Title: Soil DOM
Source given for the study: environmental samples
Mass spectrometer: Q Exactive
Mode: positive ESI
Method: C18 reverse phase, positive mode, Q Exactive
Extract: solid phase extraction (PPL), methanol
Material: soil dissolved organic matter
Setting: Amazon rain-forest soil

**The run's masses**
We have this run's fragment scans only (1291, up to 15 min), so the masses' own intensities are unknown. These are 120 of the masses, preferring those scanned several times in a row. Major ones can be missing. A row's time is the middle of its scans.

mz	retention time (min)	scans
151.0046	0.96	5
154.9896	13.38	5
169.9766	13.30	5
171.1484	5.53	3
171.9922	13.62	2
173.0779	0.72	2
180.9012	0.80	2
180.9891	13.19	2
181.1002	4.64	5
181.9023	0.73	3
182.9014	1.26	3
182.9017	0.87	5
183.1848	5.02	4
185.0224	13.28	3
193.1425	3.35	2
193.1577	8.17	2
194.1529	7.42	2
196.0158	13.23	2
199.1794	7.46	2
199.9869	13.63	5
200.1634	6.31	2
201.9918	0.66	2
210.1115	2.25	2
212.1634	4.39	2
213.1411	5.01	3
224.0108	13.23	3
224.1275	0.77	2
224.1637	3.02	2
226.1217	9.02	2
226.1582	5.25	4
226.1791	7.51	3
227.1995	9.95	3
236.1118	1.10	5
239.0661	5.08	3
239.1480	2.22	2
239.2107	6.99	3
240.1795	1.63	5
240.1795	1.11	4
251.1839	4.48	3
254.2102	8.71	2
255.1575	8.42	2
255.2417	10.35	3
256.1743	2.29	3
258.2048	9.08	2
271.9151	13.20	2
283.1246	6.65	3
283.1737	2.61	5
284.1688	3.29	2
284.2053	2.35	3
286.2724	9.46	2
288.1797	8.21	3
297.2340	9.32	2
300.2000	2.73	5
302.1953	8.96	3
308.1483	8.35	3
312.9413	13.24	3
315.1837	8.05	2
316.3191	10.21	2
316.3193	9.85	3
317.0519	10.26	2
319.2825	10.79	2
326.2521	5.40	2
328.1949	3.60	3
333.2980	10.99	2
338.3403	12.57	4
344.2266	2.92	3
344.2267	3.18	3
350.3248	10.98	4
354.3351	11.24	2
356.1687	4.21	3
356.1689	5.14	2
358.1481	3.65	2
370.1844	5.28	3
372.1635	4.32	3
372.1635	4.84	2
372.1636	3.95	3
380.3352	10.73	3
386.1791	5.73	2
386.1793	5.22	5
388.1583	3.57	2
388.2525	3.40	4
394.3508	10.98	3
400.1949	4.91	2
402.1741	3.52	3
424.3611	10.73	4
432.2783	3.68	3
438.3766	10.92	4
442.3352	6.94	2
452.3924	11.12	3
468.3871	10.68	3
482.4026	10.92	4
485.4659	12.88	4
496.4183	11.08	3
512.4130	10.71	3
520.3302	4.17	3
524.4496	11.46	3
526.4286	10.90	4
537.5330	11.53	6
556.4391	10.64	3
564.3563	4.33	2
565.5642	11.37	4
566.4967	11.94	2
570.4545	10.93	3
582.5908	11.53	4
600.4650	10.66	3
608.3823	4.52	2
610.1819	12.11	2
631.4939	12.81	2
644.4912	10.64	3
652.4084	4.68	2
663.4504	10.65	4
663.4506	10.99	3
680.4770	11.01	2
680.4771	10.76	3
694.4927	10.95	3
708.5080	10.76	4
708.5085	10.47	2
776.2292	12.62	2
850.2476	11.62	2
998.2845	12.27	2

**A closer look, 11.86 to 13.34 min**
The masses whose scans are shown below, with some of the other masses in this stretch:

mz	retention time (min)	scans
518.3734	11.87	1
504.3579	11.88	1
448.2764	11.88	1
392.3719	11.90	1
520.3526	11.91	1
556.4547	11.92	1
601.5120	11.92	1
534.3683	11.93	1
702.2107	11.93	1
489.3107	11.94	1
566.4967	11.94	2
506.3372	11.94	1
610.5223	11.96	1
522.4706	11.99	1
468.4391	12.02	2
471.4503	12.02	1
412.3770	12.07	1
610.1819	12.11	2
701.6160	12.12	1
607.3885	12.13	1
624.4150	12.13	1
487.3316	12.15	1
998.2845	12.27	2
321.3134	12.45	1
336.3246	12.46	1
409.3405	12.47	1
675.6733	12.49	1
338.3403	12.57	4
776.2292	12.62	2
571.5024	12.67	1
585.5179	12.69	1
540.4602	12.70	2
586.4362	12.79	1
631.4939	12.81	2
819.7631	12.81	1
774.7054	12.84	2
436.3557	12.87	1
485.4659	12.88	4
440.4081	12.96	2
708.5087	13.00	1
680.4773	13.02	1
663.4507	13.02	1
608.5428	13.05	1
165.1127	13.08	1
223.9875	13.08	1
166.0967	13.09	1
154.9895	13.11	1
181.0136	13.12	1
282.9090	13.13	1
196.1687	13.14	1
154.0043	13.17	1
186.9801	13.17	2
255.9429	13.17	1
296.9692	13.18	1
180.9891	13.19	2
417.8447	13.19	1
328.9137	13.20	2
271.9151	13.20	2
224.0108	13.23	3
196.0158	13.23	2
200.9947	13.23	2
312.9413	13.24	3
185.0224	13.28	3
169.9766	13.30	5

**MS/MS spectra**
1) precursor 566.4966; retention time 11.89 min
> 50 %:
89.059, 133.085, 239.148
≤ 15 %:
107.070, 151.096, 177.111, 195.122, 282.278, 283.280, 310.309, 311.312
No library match. No confident formula. By mass alone: 151.096 C6H15O4+, 133.085 C6H13O3+, 89.059 C4H9O2+. Commonly read as 133.085 (polyethylene glycol unit), 89.059 (polyethylene glycol unit), though other structures fit.

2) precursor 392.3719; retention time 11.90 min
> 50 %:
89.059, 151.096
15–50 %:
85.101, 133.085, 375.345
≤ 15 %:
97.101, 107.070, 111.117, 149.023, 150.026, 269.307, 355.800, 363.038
[M+NH4]+ of C22H46O4; probably 2-[2-(2-hexadecoxyethoxy)ethoxy]ethanol, CCCCCCCCCCCCCCCCOCCOCCOCCO or a near isomer.
Peak assignments: 375.345: C22H47O4+; 151.096: C6H15O4+; 107.070: C4H11O3+; 85.101: C6H13+

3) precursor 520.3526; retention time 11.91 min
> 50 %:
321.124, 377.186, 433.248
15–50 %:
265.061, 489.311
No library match. Formula candidates: C30H51NO4P+ 0.39. Neutral losses: CH5N to 489.311.

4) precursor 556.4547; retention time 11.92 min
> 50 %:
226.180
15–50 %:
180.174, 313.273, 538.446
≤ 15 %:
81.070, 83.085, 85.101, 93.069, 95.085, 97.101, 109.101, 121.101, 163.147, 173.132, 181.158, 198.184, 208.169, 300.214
Ion C32H62NO6+, likely [M+H]+ of C32H61NO6; structure open.
Peak assignments: 538.446: C32H60NO5+; 313.273: C19H37O3+; 226.180: C13H24NO2+; 180.174: C12H22N+; 163.147: C12H19+; 121.101: C9H13+; 95.085: C7H11+; 81.070: C6H9+
Chance of each structure for C32H61NO6 [M+H]+: CCCCCCCCCCCCCCCC(=O)OC(CO)COC(=O)CCCCCCCCCCCC(N)=O (in silico) 10%; none of these 90%

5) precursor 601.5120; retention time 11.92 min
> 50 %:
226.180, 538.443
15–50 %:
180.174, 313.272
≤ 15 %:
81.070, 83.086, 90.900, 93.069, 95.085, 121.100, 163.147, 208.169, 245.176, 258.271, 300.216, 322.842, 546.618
Ion formula C34H69N2O6+; adduct and structure open.
Peak assignments: 538.443: C32H60NO5+; 313.272: C19H37O3+; 300.216: C16H30NO4+; 226.180: C13H24NO2+; 180.174: C12H22N+; 163.147: C12H19+; 81.070: C6H9+

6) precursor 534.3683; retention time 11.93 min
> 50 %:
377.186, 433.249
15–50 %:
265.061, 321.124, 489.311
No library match. Formula candidates: C31H53NO4P+ 0.39. Neutral losses: C2H7N to 489.311.

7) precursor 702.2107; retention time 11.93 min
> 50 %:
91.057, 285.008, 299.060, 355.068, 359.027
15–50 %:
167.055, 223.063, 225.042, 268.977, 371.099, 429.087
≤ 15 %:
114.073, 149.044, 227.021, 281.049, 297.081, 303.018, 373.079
Likely siloxane background ion.

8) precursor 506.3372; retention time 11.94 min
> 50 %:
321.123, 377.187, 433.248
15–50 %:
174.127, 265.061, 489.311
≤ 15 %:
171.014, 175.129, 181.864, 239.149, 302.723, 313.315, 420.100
Tentative composition C29H49NO4P+.
Peak assignments: 489.311: C29H46O4P+; 433.248: C25H38O4P+; 377.187: C21H30O4P+; 321.123: C17H22O4P+; 265.061: C13H14O4P+; 174.127: C12H16N+

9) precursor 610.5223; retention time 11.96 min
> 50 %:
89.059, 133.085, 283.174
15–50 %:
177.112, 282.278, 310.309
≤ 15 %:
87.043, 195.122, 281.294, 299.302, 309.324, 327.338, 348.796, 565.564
Tentative composition C33H72NO8+.
Peak assignments: 310.309: C20H40NO+; 283.174: C12H27O7+; 282.278: C18H36NO+

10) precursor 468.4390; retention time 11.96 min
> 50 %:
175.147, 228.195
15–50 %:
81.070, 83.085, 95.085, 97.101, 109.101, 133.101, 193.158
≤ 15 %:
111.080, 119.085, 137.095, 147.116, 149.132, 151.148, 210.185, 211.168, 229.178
Tentative composition C29H58NO3+. This spectrum alone may not be enough to confirm it.
Peak assignments: 229.178: C13H25O3+; 228.195: C13H26NO2+; 211.168: C13H23O2+; 210.185: C13H24NO+; 193.158: C13H21O+; 175.147: C13H19+; 151.148: C11H19+; 149.132: C11H17+; 147.116: C11H15+; 137.095: C9H13O+; 133.101: C10H13+; 119.085: C9H11+; 111.080: C7H11O+; 109.101: C8H13+; 97.101: C7H13+; 95.085: C7H11+; 83.085: C6H11+; 81.070: C6H9+

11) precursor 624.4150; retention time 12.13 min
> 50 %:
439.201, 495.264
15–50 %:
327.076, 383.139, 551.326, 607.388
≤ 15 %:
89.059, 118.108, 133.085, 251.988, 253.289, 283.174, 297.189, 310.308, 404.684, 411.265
Tentative composition C38H59NO4P+.
Peak assignments: 607.388: C38H56O4P+; 551.326: C34H48O4P+; 495.264: C30H40O4P+; 439.201: C26H32O4P+; 383.139: C22H24O4P+; 327.076: C18H16O4P+
Chance of each structure for C38H55O4P [M+NH4]+: CC(C)(C)c1ccc(OP(=O)(Oc2ccc(C(C)(C)C)cc2C(C)(C)C)Oc2ccc(C(C)(C)C)cc2C(C)(C)C)cc1 (in silico) 17%; none of these 83%

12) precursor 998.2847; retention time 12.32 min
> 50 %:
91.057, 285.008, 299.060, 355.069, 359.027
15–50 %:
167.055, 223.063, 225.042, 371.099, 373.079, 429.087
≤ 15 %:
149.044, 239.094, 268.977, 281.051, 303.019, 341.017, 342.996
Likely siloxane background ion.

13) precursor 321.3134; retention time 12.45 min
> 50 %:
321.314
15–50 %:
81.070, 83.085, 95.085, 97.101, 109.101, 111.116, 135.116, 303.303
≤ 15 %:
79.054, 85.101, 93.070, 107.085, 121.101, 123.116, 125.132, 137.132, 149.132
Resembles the [M+H-H2O]+ spectrum of FA 18:1 (m/z 265.2526); the precursor differs by +C4H8. That gives C22H41O+. Probably C4H8 more (longer chain); the site is not known. Treat the relationship as a lead only.
Peak assignments: 321.314: C22H41O+ precursor; 303.303: C22H39+; 149.132: C11H17+; 137.132: C10H17+; 135.116: C10H15+; 125.132: C9H17+; 123.116: C9H15+; 121.101: C9H13+; 111.116: C8H15+; 109.101: C8H13+; 107.085: C8H11+; 97.101: C7H13+; 95.085: C7H11+; 93.070: C7H9+; 85.101: C6H13+; 83.085: C6H11+; 81.070: C6H9+; 79.054: C6H7+

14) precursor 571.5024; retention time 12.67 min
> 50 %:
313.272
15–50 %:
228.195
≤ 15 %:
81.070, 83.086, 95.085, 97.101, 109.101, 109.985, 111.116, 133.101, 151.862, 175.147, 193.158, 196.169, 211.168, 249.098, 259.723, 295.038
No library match. Formula candidates: C33H67N2O5+ 0.56. Under C33H67N2O5+: fragment formulas: 313.272 C19H37O3+, 228.195 C13H26NO2+, 196.169 C12H22NO+, 193.158 C13H21O+, 175.147 C13H19+, 109.101 C8H13+, 97.101 C7H13+, 95.085 C7H11+, 83.086 C6H11+, 81.070 C6H9+.

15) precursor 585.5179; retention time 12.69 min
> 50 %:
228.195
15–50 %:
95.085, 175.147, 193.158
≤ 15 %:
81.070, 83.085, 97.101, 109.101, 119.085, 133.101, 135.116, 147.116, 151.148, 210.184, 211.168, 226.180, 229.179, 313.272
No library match. Formula candidates: C34H69N2O5+ 0.67. Under C34H69N2O5+: assigned product ions: 313.272 C19H37O3+, 228.195 C13H26NO2+, 226.180 C13H24NO2+, 211.168 C13H23O2+, 193.158 C13H21O+, 175.147 C13H19+, 151.148 C11H19+, 133.101 C10H13+, 119.085 C9H11+, 109.101 C8H13+, 97.101 C7H13+, 95.085 C7H11+, 83.085 C6H11+, 81.070 C6H9+.

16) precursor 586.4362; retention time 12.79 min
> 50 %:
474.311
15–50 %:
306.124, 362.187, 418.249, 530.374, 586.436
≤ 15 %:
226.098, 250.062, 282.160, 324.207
Ion C36H61NO3P+, likely [M+H]+ of C36H60NO3P; structure open.
Peak assignments: 586.436: C36H61NO3P+ precursor; 530.374: C32H53NO3P+; 474.311: C28H45NO3P+; 418.249: C24H37NO3P+; 362.187: C20H29NO3P+; 306.124: C16H21NO3P+; 250.062: C12H13NO3P+
Chance of each structure for C36H60NO3P [M+H]+: CCCCN(CCCC)P(=O)(Oc1ccc(C(C)(C)C)cc1C(C)(C)C)Oc1ccc(C(C)(C)C)cc1C(C)(C)C (in silico) 11%; CC(C)(C)c1cc(C(C)(C)C)c(OP(N)(=O)Oc2c(C(C)(C)C)cc(C(C)(C)C)cc2C(C)(C)C)c(C(C)(C)C)c1 (in silico) 3%; none of these 86%

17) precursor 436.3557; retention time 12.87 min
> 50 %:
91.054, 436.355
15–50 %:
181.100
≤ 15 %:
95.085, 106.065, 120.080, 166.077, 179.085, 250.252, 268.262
Tentatively N,N-dibenzylhexadecanamide, CCCCCCCCCCCCCCCC(=O)N(Cc1ccccc1)Cc1ccccc1 or a related isomer (C30H45NO, [M+H]+).
Peak assignments: 436.355: C30H46NO+ precursor; 181.100: C14H13+; 120.080: C8H10N+; 106.065: C7H8N+; 91.054: C7H7+

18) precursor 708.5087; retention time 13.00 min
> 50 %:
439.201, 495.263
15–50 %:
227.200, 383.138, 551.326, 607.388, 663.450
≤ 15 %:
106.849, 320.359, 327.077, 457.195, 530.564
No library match. Formula candidates: C44H71NO4P+ 0.09. Neutral losses: C2H7N to 663.450.

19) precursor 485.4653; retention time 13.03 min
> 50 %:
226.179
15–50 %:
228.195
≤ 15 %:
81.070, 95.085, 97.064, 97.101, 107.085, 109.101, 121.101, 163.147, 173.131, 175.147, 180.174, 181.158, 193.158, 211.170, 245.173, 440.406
Tentative composition C29H61N2O3+.
Peak assignments: 228.195: C13H26NO2+; 226.179: C13H24NO2+; 180.174: C12H22N+; 175.147: C13H19+; 163.147: C12H19+; 95.085: C7H11+; 81.070: C6H9+

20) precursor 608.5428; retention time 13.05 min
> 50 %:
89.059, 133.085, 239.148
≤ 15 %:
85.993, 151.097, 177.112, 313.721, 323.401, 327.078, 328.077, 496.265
Tentative composition C34H74NO7+.
Peak assignments: 239.148: C10H23O6+; 151.097: C6H15O4+
Chance of each structure for C34H70O7 [M+NH4]+: CCCCCCCCCCCCCCCCCCCCCCOCCOCCOCCOCCOCCOCCO (in silico) 8%; CCCCCCCCCCCCCCCCCCCCCCC(O)COCCOCCOCCOCCOCCO (in silico) 3%; none of these 89%

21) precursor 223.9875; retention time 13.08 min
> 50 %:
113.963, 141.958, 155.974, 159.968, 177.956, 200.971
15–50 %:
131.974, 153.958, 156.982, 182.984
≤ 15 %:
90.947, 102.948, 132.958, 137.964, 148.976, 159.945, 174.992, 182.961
Likely inorganic or metal-containing ion.

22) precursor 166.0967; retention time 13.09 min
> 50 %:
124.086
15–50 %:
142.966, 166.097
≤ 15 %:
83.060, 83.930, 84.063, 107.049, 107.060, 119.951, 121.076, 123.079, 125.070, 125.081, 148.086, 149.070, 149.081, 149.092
Ion C8H12N3O+, likely [M+H]+ of C8H11N3O; structure open.
Peak assignments: 166.097: C8H12N3O+ precursor; 125.070: C6H9N2O+; 124.086: C6H10N3+; 83.060: C4H7N2+
Chance of each structure for C8H11N3O [M+H]+: N-(2,5-dimethylpyrimidin-4-yl)acetamide, CC(=O)Nc1nc(C)ncc1C (in silico) 8%; N-(4,6-dimethylpyrimidin-2-yl)acetamide, CC(=O)Nc1nc(C)cc(C)n1 4%; none of these 88%

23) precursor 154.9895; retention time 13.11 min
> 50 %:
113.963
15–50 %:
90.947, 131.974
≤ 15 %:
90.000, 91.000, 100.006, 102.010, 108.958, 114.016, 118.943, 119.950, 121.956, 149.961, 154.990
Likely inorganic or metal-containing ion.

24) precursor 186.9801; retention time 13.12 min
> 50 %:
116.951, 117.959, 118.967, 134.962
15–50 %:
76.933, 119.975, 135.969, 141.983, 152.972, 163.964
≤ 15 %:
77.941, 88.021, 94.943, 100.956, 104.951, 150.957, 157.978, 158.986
Likely inorganic or metal-containing ion.

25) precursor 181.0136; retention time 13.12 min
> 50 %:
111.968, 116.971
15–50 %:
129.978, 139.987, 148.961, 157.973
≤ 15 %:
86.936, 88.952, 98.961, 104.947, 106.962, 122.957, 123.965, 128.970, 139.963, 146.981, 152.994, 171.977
Likely inorganic or metal-containing ion.

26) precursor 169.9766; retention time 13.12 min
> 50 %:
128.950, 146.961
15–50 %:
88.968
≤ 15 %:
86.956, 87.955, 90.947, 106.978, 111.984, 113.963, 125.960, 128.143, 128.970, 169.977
Likely inorganic or metal-containing ion.

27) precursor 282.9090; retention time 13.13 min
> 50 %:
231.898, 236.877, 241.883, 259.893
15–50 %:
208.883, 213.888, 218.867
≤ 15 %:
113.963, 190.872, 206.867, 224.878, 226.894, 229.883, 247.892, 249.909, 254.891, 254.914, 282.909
Likely inorganic or metal-containing ion.

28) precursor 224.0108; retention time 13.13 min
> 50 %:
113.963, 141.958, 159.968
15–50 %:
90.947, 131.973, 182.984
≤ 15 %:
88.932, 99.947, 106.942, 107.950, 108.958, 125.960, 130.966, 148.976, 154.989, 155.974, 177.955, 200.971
Likely inorganic or metal-containing ion.

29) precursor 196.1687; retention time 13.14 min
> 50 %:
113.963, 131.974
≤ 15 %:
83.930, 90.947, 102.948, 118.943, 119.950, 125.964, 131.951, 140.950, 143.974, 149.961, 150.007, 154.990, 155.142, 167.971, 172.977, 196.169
Likely inorganic or metal-containing ion.

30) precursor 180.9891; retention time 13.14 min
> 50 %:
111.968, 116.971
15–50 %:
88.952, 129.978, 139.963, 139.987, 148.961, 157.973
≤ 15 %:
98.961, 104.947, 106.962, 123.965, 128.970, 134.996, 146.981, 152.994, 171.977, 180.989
Likely inorganic or metal-containing ion.

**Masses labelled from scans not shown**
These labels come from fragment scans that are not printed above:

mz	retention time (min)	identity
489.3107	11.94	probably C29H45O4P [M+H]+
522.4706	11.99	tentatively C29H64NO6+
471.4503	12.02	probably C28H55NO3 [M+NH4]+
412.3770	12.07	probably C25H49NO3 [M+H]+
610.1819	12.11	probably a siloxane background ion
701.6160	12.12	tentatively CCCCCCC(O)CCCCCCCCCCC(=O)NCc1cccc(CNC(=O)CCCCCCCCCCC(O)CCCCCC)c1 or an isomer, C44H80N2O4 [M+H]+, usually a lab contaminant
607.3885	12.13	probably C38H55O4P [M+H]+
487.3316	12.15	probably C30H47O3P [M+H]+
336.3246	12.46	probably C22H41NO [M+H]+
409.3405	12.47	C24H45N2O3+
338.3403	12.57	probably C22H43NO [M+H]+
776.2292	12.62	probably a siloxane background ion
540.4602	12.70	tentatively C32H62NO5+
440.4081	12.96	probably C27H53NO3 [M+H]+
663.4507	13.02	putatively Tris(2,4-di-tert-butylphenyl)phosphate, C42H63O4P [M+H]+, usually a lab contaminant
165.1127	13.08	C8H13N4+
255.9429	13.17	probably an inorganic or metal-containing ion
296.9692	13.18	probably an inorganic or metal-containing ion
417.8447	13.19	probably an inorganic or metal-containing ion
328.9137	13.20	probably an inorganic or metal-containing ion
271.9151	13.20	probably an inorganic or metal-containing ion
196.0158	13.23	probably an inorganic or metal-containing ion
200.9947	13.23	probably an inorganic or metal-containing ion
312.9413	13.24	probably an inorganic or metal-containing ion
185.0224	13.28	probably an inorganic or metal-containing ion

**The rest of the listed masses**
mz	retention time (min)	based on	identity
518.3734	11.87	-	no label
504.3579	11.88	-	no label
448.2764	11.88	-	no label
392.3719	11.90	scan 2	likely 2-[2-(2-hexadecoxyethoxy)ethoxy]ethanol or an isomer, C22H46O4 [M+NH4]+, usually a lab contaminant
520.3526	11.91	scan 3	no label
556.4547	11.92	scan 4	probably C32H61NO6 [M+H]+
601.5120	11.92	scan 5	C34H69N2O6+
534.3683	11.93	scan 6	no label
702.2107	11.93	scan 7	probably a siloxane background ion
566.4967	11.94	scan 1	no label
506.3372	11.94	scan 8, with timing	probably [M+NH4]+ of the molecule that gives 489.3107 (C29H45O4P)
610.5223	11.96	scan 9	tentatively C33H72NO8+
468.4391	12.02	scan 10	tentatively C29H58NO3+
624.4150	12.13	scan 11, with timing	probably [M+NH4]+ of the molecule that gives 607.3885 (C38H55O4P)
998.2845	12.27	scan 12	probably a siloxane background ion
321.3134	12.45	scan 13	C22H41O+
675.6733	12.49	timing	probably [2M+H]+ of the molecule that gives 338.3403 (C22H43NO)
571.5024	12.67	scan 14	no label
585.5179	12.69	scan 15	no label
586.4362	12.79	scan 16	probably C36H60NO3P [M+H]+
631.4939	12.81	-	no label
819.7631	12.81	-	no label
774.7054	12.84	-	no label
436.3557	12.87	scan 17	tentatively N,N-dibenzylhexadecanamide or an isomer, C30H45NO [M+H]+, usually a lab contaminant
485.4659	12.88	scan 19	tentatively C29H61N2O3+
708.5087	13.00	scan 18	no label
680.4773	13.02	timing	probably [M+NH4]+ of the molecule that gives 663.4507 (putatively Tris(2,4-di-tert-butylphenyl)phosphate), usually a lab contaminant
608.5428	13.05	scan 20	tentatively C34H74NO7+
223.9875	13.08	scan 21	probably an inorganic or metal-containing ion
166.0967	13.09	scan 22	probably C8H11N3O [M+H]+
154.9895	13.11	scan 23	probably an inorganic or metal-containing ion
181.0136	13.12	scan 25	probably an inorganic or metal-containing ion
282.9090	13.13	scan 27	probably an inorganic or metal-containing ion
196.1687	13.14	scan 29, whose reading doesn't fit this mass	no label
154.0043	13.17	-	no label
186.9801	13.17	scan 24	probably an inorganic or metal-containing ion
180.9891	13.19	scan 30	probably an inorganic or metal-containing ion
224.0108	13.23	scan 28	probably an inorganic or metal-containing ion
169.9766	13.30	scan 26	probably an inorganic or metal-containing ion

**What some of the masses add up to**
- At 11.94 min, 2 masses probably come from one molecule, C29H45O4P: 489.3107 [M+H]+ and 506.3372 [M+NH4]+.
- At 12.13 min, 2 masses probably come from one molecule, C38H55O4P: 607.3885 [M+H]+ and 624.4150 [M+NH4]+.
- At 12.57 min, 2 masses probably come from one molecule, C22H43NO: 338.3403 [M+H]+ and 675.6733 [2M+H]+.
- At 13.02 min, 2 masses probably come from one molecule, putatively Tris(2,4-di-tert-butylphenyl)phosphate (C42H63O4P), usually a lab contaminant: 663.4507 [M+H]+ and 680.4773 [M+NH4]+.